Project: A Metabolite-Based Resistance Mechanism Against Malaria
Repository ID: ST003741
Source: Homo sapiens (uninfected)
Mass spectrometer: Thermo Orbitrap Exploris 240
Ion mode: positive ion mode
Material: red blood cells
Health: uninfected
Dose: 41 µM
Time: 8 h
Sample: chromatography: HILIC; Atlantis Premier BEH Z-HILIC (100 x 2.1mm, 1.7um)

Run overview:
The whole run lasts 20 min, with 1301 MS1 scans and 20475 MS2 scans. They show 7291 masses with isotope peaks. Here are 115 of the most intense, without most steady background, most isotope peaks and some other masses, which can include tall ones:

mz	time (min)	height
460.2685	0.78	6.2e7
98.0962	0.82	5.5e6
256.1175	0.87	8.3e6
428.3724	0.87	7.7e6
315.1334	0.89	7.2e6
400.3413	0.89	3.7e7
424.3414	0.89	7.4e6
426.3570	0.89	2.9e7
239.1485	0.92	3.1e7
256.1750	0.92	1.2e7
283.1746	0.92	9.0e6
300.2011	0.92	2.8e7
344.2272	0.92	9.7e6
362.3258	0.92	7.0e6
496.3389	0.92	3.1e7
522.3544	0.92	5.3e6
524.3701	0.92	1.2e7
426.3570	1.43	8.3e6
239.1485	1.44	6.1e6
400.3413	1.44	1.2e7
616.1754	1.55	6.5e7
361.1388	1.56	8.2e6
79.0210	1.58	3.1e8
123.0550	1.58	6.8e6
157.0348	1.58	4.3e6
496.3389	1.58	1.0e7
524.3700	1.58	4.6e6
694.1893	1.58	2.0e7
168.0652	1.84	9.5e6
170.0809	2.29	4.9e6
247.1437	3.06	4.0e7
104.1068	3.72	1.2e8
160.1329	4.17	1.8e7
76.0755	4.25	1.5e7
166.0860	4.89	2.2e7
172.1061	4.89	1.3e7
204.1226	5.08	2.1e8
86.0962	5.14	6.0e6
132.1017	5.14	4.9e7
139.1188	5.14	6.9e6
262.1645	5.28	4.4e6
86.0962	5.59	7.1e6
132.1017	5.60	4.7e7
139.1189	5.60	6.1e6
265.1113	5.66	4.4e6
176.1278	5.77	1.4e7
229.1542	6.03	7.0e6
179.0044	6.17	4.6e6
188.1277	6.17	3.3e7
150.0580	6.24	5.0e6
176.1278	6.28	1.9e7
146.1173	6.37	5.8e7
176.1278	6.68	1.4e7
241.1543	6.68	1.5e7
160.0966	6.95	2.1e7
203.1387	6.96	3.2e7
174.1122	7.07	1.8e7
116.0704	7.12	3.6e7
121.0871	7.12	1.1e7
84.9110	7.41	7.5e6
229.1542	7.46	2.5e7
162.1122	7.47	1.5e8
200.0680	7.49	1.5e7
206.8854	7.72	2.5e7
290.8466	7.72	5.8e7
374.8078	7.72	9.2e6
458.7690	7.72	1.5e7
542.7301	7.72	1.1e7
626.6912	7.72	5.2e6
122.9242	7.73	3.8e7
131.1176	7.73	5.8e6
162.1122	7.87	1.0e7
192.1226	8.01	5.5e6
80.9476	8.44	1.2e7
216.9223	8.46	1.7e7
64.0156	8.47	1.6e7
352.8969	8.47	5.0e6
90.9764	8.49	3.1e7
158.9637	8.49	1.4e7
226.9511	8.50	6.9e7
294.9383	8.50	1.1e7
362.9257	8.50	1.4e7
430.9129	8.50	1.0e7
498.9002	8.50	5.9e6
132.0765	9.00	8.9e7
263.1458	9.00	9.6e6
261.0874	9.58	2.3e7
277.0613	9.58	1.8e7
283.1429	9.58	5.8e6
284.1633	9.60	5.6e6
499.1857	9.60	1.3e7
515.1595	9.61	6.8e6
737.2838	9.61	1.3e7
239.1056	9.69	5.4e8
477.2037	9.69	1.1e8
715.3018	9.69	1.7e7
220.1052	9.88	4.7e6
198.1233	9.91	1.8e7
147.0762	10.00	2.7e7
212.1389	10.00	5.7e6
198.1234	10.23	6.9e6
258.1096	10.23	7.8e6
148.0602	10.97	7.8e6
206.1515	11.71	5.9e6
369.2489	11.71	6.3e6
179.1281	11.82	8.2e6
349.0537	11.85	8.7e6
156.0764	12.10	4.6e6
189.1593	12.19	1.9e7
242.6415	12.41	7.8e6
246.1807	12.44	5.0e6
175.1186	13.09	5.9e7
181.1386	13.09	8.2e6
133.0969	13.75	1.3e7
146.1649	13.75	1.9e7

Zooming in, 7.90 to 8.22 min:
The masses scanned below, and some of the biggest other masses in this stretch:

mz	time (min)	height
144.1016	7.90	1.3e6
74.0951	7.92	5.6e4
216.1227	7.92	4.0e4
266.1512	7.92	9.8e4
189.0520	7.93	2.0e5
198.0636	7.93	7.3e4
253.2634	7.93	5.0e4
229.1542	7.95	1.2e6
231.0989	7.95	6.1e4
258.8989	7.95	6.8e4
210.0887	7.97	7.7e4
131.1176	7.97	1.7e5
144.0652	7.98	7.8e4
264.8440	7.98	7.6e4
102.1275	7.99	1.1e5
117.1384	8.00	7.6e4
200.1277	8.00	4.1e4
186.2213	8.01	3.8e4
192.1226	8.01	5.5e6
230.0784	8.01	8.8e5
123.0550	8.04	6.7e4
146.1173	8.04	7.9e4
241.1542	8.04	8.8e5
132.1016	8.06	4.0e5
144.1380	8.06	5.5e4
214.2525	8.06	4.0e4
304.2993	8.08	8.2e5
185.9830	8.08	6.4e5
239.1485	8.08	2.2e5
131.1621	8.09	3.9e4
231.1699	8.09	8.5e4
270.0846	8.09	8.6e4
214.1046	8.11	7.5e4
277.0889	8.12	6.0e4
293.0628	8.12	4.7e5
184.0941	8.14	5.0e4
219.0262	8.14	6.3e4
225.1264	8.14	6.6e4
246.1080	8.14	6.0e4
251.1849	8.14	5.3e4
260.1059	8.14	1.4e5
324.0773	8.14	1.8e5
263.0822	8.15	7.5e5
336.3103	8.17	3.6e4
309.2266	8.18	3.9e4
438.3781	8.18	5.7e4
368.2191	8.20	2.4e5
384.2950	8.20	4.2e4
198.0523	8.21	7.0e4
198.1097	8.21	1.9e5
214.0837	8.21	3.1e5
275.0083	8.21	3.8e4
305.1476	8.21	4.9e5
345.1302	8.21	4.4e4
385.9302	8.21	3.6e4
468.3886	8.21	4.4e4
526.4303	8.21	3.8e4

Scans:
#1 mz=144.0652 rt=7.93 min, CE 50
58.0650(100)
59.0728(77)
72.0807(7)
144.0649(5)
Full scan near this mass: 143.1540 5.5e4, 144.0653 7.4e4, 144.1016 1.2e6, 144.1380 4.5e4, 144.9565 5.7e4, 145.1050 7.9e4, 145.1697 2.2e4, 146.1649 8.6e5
Ion formula C6H10NO3+; adduct and structure open.
Assigned peaks: 144.0649: precursor | 72.0807: C4H10N+ (C2O3 lost) | 58.0650: C3H8N+ (C3H2O3 lost)

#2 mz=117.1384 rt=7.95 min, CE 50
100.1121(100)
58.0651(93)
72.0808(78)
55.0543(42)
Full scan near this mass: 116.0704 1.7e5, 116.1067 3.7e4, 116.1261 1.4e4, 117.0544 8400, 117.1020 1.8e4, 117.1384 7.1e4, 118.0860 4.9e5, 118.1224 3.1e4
Likely formula C6H16N2 ([M+H]+, ion C6H17N2+). Class: Organonitrogen compounds.
Assigned peaks: 100.1121: C6H14N+ (NH3 lost) | 72.0808: C4H10N+ (C2H7N lost) | 58.0651: C3H8N+ (C3H9N lost) | 55.0543: C4H7+

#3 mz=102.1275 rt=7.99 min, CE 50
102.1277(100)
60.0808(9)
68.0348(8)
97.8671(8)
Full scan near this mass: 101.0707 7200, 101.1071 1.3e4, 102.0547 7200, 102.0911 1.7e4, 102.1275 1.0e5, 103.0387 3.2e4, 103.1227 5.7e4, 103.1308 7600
Ion formula C6H16N+; adduct and structure open.

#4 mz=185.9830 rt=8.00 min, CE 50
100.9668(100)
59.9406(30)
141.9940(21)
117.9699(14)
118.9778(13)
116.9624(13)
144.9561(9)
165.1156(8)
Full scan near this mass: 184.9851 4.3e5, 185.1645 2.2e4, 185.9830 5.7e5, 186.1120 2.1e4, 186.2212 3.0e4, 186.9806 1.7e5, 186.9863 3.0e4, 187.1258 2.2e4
Reads as inorganic or metal-containing ion.

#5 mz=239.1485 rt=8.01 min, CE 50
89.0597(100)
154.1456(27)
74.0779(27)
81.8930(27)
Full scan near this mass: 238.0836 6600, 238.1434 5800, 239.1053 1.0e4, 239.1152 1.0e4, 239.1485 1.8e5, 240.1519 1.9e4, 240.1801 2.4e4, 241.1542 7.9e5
Ion formula C10H23O6+; adduct and structure open.
Assigned peaks: 89.0597: C4H9O2+
Structure candidates for C10H22O6 [M+H]+, most likely first: pentaethylene glycol, OCCOCCOCCOCCOCCO 46% | something else 54%

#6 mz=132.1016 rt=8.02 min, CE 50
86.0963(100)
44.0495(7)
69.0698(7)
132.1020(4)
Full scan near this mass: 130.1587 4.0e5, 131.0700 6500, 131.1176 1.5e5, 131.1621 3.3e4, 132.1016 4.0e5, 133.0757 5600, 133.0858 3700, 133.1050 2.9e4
Likely Leucine, CC(C)CC(N)C(=O)O or a close isomer (C6H13NO2, [M+H]+). Class: Carboxylic acids and derivatives.
Assigned peaks: 132.1020: precursor | 86.0963: C5H12N+ (CH2O2 lost) | 69.0698: C5H9+ (CH5NO2 lost) | 44.0495: C2H6N+ (C4H8O2 lost)

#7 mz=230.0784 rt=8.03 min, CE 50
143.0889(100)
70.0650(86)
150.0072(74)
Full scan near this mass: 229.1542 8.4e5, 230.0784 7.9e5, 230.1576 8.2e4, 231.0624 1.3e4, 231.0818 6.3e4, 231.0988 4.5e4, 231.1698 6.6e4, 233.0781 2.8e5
Ion formula C8H17KNO4+; adduct and structure open. Another ion of the same compound would help confirm this.
Assigned peaks: 70.0650: C4H8N+

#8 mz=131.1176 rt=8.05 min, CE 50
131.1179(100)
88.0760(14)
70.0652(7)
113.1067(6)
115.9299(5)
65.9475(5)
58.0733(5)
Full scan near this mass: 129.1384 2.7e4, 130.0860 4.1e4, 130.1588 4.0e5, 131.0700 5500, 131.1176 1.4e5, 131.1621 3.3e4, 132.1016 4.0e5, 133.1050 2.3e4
Ion formula C6H15N2O+; adduct and structure open.
Assigned peaks: 131.1179: precursor | 113.1067: C6H13N2+ (H2O lost) | 88.0760: C4H10NO+ (C2H5N lost) | 70.0652: C4H8N+ (C2H7NO lost)

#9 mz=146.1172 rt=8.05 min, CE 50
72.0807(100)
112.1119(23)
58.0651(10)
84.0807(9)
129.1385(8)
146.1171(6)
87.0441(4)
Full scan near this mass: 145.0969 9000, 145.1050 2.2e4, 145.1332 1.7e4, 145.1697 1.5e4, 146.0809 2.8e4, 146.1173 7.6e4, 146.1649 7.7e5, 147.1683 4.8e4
Ion formula C7H16NO2+; adduct and structure open. Class: Carboxylic acids and derivatives.
Assigned peaks: 146.1171: precursor | 87.0441: C4H7O2+ (C3H9N lost) | 84.0807: C5H10N+ (C2H6O2 lost) | 72.0807: C4H10N+ (C3H6O2 lost) | 58.0651: C3H8N+ (C4H8O2 lost)

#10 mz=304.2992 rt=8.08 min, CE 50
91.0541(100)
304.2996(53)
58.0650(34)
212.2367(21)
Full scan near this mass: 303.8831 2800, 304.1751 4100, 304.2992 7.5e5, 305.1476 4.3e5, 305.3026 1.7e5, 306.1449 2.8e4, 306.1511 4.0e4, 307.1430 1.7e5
Ion formula C21H38N+; adduct and structure open. Class: Benzene and substituted derivatives.
Assigned peaks: 304.2996: precursor | 212.2367: C14H30N+ (C7H8 lost) | 91.0541: C7H7+ | 58.0650: C3H8N+

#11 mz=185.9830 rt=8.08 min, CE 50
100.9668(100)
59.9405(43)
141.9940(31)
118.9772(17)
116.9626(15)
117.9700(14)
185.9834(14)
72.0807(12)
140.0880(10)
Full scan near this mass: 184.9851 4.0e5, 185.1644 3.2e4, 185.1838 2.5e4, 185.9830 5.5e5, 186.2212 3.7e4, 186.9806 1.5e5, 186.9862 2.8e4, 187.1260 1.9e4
Reads as inorganic or metal-containing ion.

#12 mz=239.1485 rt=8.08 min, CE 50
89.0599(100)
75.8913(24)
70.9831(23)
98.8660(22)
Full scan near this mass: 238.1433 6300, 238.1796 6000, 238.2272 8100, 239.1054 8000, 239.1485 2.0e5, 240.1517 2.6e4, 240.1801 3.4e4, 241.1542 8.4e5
Tentatively pentaethylene glycol, OCCOCCOCCOCCOCCO (C10H22O6, [M+H]+).
Assigned peaks: 89.0599: C4H9O2+
Structure candidates for C10H22O6 [M+H]+, most likely first: pentaethylene glycol, OCCOCCOCCOCCOCCO 52% | something else 48%

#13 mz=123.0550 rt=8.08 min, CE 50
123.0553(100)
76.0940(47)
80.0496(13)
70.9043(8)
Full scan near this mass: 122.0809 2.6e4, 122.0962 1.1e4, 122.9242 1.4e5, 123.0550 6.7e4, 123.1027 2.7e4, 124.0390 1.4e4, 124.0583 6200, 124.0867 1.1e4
Tentative composition C6H7N2O+. The spectrum may be mixed.

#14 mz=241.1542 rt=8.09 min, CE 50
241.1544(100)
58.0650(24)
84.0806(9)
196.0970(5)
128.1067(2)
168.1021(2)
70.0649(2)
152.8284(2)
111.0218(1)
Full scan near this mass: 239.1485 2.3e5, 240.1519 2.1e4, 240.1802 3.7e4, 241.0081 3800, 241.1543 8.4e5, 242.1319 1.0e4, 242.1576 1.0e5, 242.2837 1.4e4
Ion formula C12H21N2O3+; adduct and structure open. Class: Carboxylic acids and derivatives.
Assigned peaks: 241.1544: precursor | 196.0970: C10H14NO3+ (C2H7N lost) | 168.1021: C9H14NO2+ (C3H7NO lost) | 128.1067: C7H14NO+ | 84.0806: C5H10N+ | 70.0649: C4H8N+ | 58.0650: C3H8N+

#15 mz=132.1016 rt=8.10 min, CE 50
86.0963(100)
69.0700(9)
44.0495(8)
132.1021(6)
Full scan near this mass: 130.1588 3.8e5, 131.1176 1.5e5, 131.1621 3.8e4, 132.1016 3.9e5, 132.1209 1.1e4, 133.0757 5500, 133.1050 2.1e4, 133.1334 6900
Likely Leucine, CC(C)CC(N)C(=O)O or a close isomer (C6H13NO2, [M+H]+). Class: Carboxylic acids and derivatives.
Assigned peaks: 132.1021: precursor | 86.0963: C5H12N+ (CH2O2 lost) | 69.0700: C5H9+ (CH5NO2 lost) | 44.0495: C2H6N+ (C4H8O2 lost)

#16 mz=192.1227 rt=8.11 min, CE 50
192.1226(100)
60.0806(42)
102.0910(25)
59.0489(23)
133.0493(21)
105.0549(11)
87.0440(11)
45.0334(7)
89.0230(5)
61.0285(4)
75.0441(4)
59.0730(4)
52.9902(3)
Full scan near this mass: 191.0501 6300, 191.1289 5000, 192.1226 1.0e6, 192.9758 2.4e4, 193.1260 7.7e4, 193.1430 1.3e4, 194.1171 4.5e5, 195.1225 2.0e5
Ion formula C8H18NO4+; adduct and structure open.
Assigned peaks: 192.1226: precursor | 133.0493: C5H9O4+ (C3H9N lost) | 105.0549: C4H9O3+ (C4H9NO lost) | 102.0910: C5H12NO+ (C3H6O3 lost) | 89.0230: C3H5O3+ | 87.0440: C4H7O2+ | 75.0441: C3H7O2+ | 61.0285: C2H5O2+ | 60.0806: C3H10N+ | 59.0489: C3H7O+ | 45.0334: C2H5O+

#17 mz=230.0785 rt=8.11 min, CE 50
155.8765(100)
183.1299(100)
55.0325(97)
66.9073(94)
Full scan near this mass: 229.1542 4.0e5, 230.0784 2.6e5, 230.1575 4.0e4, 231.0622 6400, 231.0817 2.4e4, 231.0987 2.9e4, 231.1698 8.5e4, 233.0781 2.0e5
Ion formula C8H17KNO4+; adduct and structure open. Another ion of the same compound would help confirm this. Some main peaks are unassigned, so the spectrum may be mixed.

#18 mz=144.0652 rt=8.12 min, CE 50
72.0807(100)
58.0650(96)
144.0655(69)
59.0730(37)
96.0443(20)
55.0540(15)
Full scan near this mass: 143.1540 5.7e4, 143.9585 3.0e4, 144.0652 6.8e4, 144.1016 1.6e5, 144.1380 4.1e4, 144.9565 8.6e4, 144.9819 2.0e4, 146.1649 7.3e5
Ion formula C6H10NO3+; adduct and structure open.
Assigned peaks: 144.0655: precursor | 96.0443: C5H6NO+ (CH4O2 lost) | 72.0807: C4H10N+ (C2O3 lost) | 58.0650: C3H8N+ (C3H2O3 lost) | 55.0540: C4H7+ (C2H3NO3 lost)

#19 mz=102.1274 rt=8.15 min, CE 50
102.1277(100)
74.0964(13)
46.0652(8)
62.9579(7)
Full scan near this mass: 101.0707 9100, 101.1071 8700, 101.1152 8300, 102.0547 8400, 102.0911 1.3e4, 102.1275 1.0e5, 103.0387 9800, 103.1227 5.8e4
Likely formula C6H15N ([M+H]+, ion C6H16N+). Class: Organonitrogen compounds.
Assigned peaks: 102.1277: precursor | 74.0964: C4H12N+ (C2H4 lost) | 46.0652: C2H8N+ (C4H8 lost)
Structure candidates for C6H15N [M+H]+, most likely first: Triethylamine, CCN(CC)CC 48% | hexylamine, CCCCCCN 7% | something else 45%

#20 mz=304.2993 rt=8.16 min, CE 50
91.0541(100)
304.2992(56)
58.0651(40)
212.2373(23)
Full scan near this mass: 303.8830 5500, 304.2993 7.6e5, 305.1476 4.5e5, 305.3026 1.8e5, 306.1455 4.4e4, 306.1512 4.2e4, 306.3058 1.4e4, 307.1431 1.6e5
Ion formula C21H38N+; adduct and structure open. Class: Benzene and substituted derivatives.
Assigned peaks: 304.2992: precursor | 212.2373: C14H30N+ (C7H8 lost) | 91.0541: C7H7+ | 58.0651: C3H8N+

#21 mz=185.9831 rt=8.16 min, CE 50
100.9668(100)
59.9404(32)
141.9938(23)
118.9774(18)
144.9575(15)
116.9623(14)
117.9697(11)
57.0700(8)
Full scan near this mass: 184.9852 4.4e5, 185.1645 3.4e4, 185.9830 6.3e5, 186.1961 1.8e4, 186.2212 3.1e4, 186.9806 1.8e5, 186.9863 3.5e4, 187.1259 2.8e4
Reads as inorganic or metal-containing ion.

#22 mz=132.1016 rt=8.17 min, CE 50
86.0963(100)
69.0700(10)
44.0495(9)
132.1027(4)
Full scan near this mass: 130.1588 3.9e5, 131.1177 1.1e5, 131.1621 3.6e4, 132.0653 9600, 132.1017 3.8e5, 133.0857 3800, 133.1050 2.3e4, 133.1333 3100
Likely Leucine, CC(C)CC(N)C(=O)O or a close isomer (C6H13NO2, [M+H]+). Class: Carboxylic acids and derivatives.
Assigned peaks: 132.1027: precursor | 86.0963: C5H12N+ (CH2O2 lost) | 69.0700: C5H9+ (CH5NO2 lost) | 44.0495: C2H6N+ (C4H8O2 lost)

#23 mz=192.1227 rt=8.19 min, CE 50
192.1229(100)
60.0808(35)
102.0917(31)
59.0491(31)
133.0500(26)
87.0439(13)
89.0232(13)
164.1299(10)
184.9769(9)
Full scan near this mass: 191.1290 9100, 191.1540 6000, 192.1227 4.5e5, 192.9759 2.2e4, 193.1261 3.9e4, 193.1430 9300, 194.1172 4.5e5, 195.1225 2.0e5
Likely formula C8H18NO4 ([M]+, ion C8H18NO4+).
Assigned peaks: 192.1229: precursor | 133.0500: C5H9O4+ (C3H9N lost) | 102.0917: C5H12NO+ (C3H6O3 lost) | 89.0232: C3H5O3+ | 87.0439: C4H7O2+ | 60.0808: C3H10N+ | 59.0491: C3H7O+
Structure candidates for C8H18NO4 [M]+, most likely first: COC(C(=O)O)C(O)C[N+](C)(C)C (in silico) 15% | COC(=O)C(O)C(O)C[N+](C)(C)C (in silico) 4% | something else 81%

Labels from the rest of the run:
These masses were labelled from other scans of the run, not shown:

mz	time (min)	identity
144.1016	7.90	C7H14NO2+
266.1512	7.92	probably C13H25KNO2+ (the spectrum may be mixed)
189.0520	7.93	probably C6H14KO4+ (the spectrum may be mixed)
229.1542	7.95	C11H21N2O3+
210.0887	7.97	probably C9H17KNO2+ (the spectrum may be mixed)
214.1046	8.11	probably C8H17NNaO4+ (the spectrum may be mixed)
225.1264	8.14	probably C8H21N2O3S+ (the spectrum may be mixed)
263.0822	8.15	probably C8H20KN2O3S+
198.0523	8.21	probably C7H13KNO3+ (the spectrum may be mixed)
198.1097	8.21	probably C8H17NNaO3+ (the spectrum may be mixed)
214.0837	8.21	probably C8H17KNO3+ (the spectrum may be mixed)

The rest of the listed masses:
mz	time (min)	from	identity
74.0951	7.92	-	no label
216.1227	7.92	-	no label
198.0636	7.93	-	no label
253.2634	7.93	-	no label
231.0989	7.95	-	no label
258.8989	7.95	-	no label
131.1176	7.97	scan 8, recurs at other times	C6H15N2O+ (perhaps background, or a peak's tail)
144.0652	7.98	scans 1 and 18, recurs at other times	C6H10NO3+ (perhaps background, or a peak's tail)
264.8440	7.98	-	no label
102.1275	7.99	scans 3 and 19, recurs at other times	probably C6H15N [M+H]+ (perhaps background, or a peak's tail)
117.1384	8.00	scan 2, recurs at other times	probably C6H16N2 [M+H]+ (perhaps background, or a peak's tail)
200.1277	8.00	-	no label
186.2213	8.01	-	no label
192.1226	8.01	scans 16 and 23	probably C8H18NO4 [M]+
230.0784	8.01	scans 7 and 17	probably C8H17KNO4+
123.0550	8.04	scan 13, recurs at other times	tentatively C6H7N2O+ (the spectrum may be mixed) (perhaps background, or a peak's tail)
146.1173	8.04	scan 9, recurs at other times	C7H16NO2+ (perhaps background, or a peak's tail)
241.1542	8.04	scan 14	C12H21N2O3+
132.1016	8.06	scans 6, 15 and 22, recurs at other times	likely Leucine or an isomer, C6H13NO2 [M+H]+ (perhaps background, or a peak's tail)
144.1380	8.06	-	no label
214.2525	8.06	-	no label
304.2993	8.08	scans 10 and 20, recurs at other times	C21H38N+ (perhaps background, or a peak's tail)
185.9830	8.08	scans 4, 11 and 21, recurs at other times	probably an inorganic or metal-containing ion (perhaps background, or a peak's tail)
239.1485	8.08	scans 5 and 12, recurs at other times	tentatively pentaethylene glycol, C10H22O6 [M+H]+, usually a lab contaminant (perhaps background, or a peak's tail)
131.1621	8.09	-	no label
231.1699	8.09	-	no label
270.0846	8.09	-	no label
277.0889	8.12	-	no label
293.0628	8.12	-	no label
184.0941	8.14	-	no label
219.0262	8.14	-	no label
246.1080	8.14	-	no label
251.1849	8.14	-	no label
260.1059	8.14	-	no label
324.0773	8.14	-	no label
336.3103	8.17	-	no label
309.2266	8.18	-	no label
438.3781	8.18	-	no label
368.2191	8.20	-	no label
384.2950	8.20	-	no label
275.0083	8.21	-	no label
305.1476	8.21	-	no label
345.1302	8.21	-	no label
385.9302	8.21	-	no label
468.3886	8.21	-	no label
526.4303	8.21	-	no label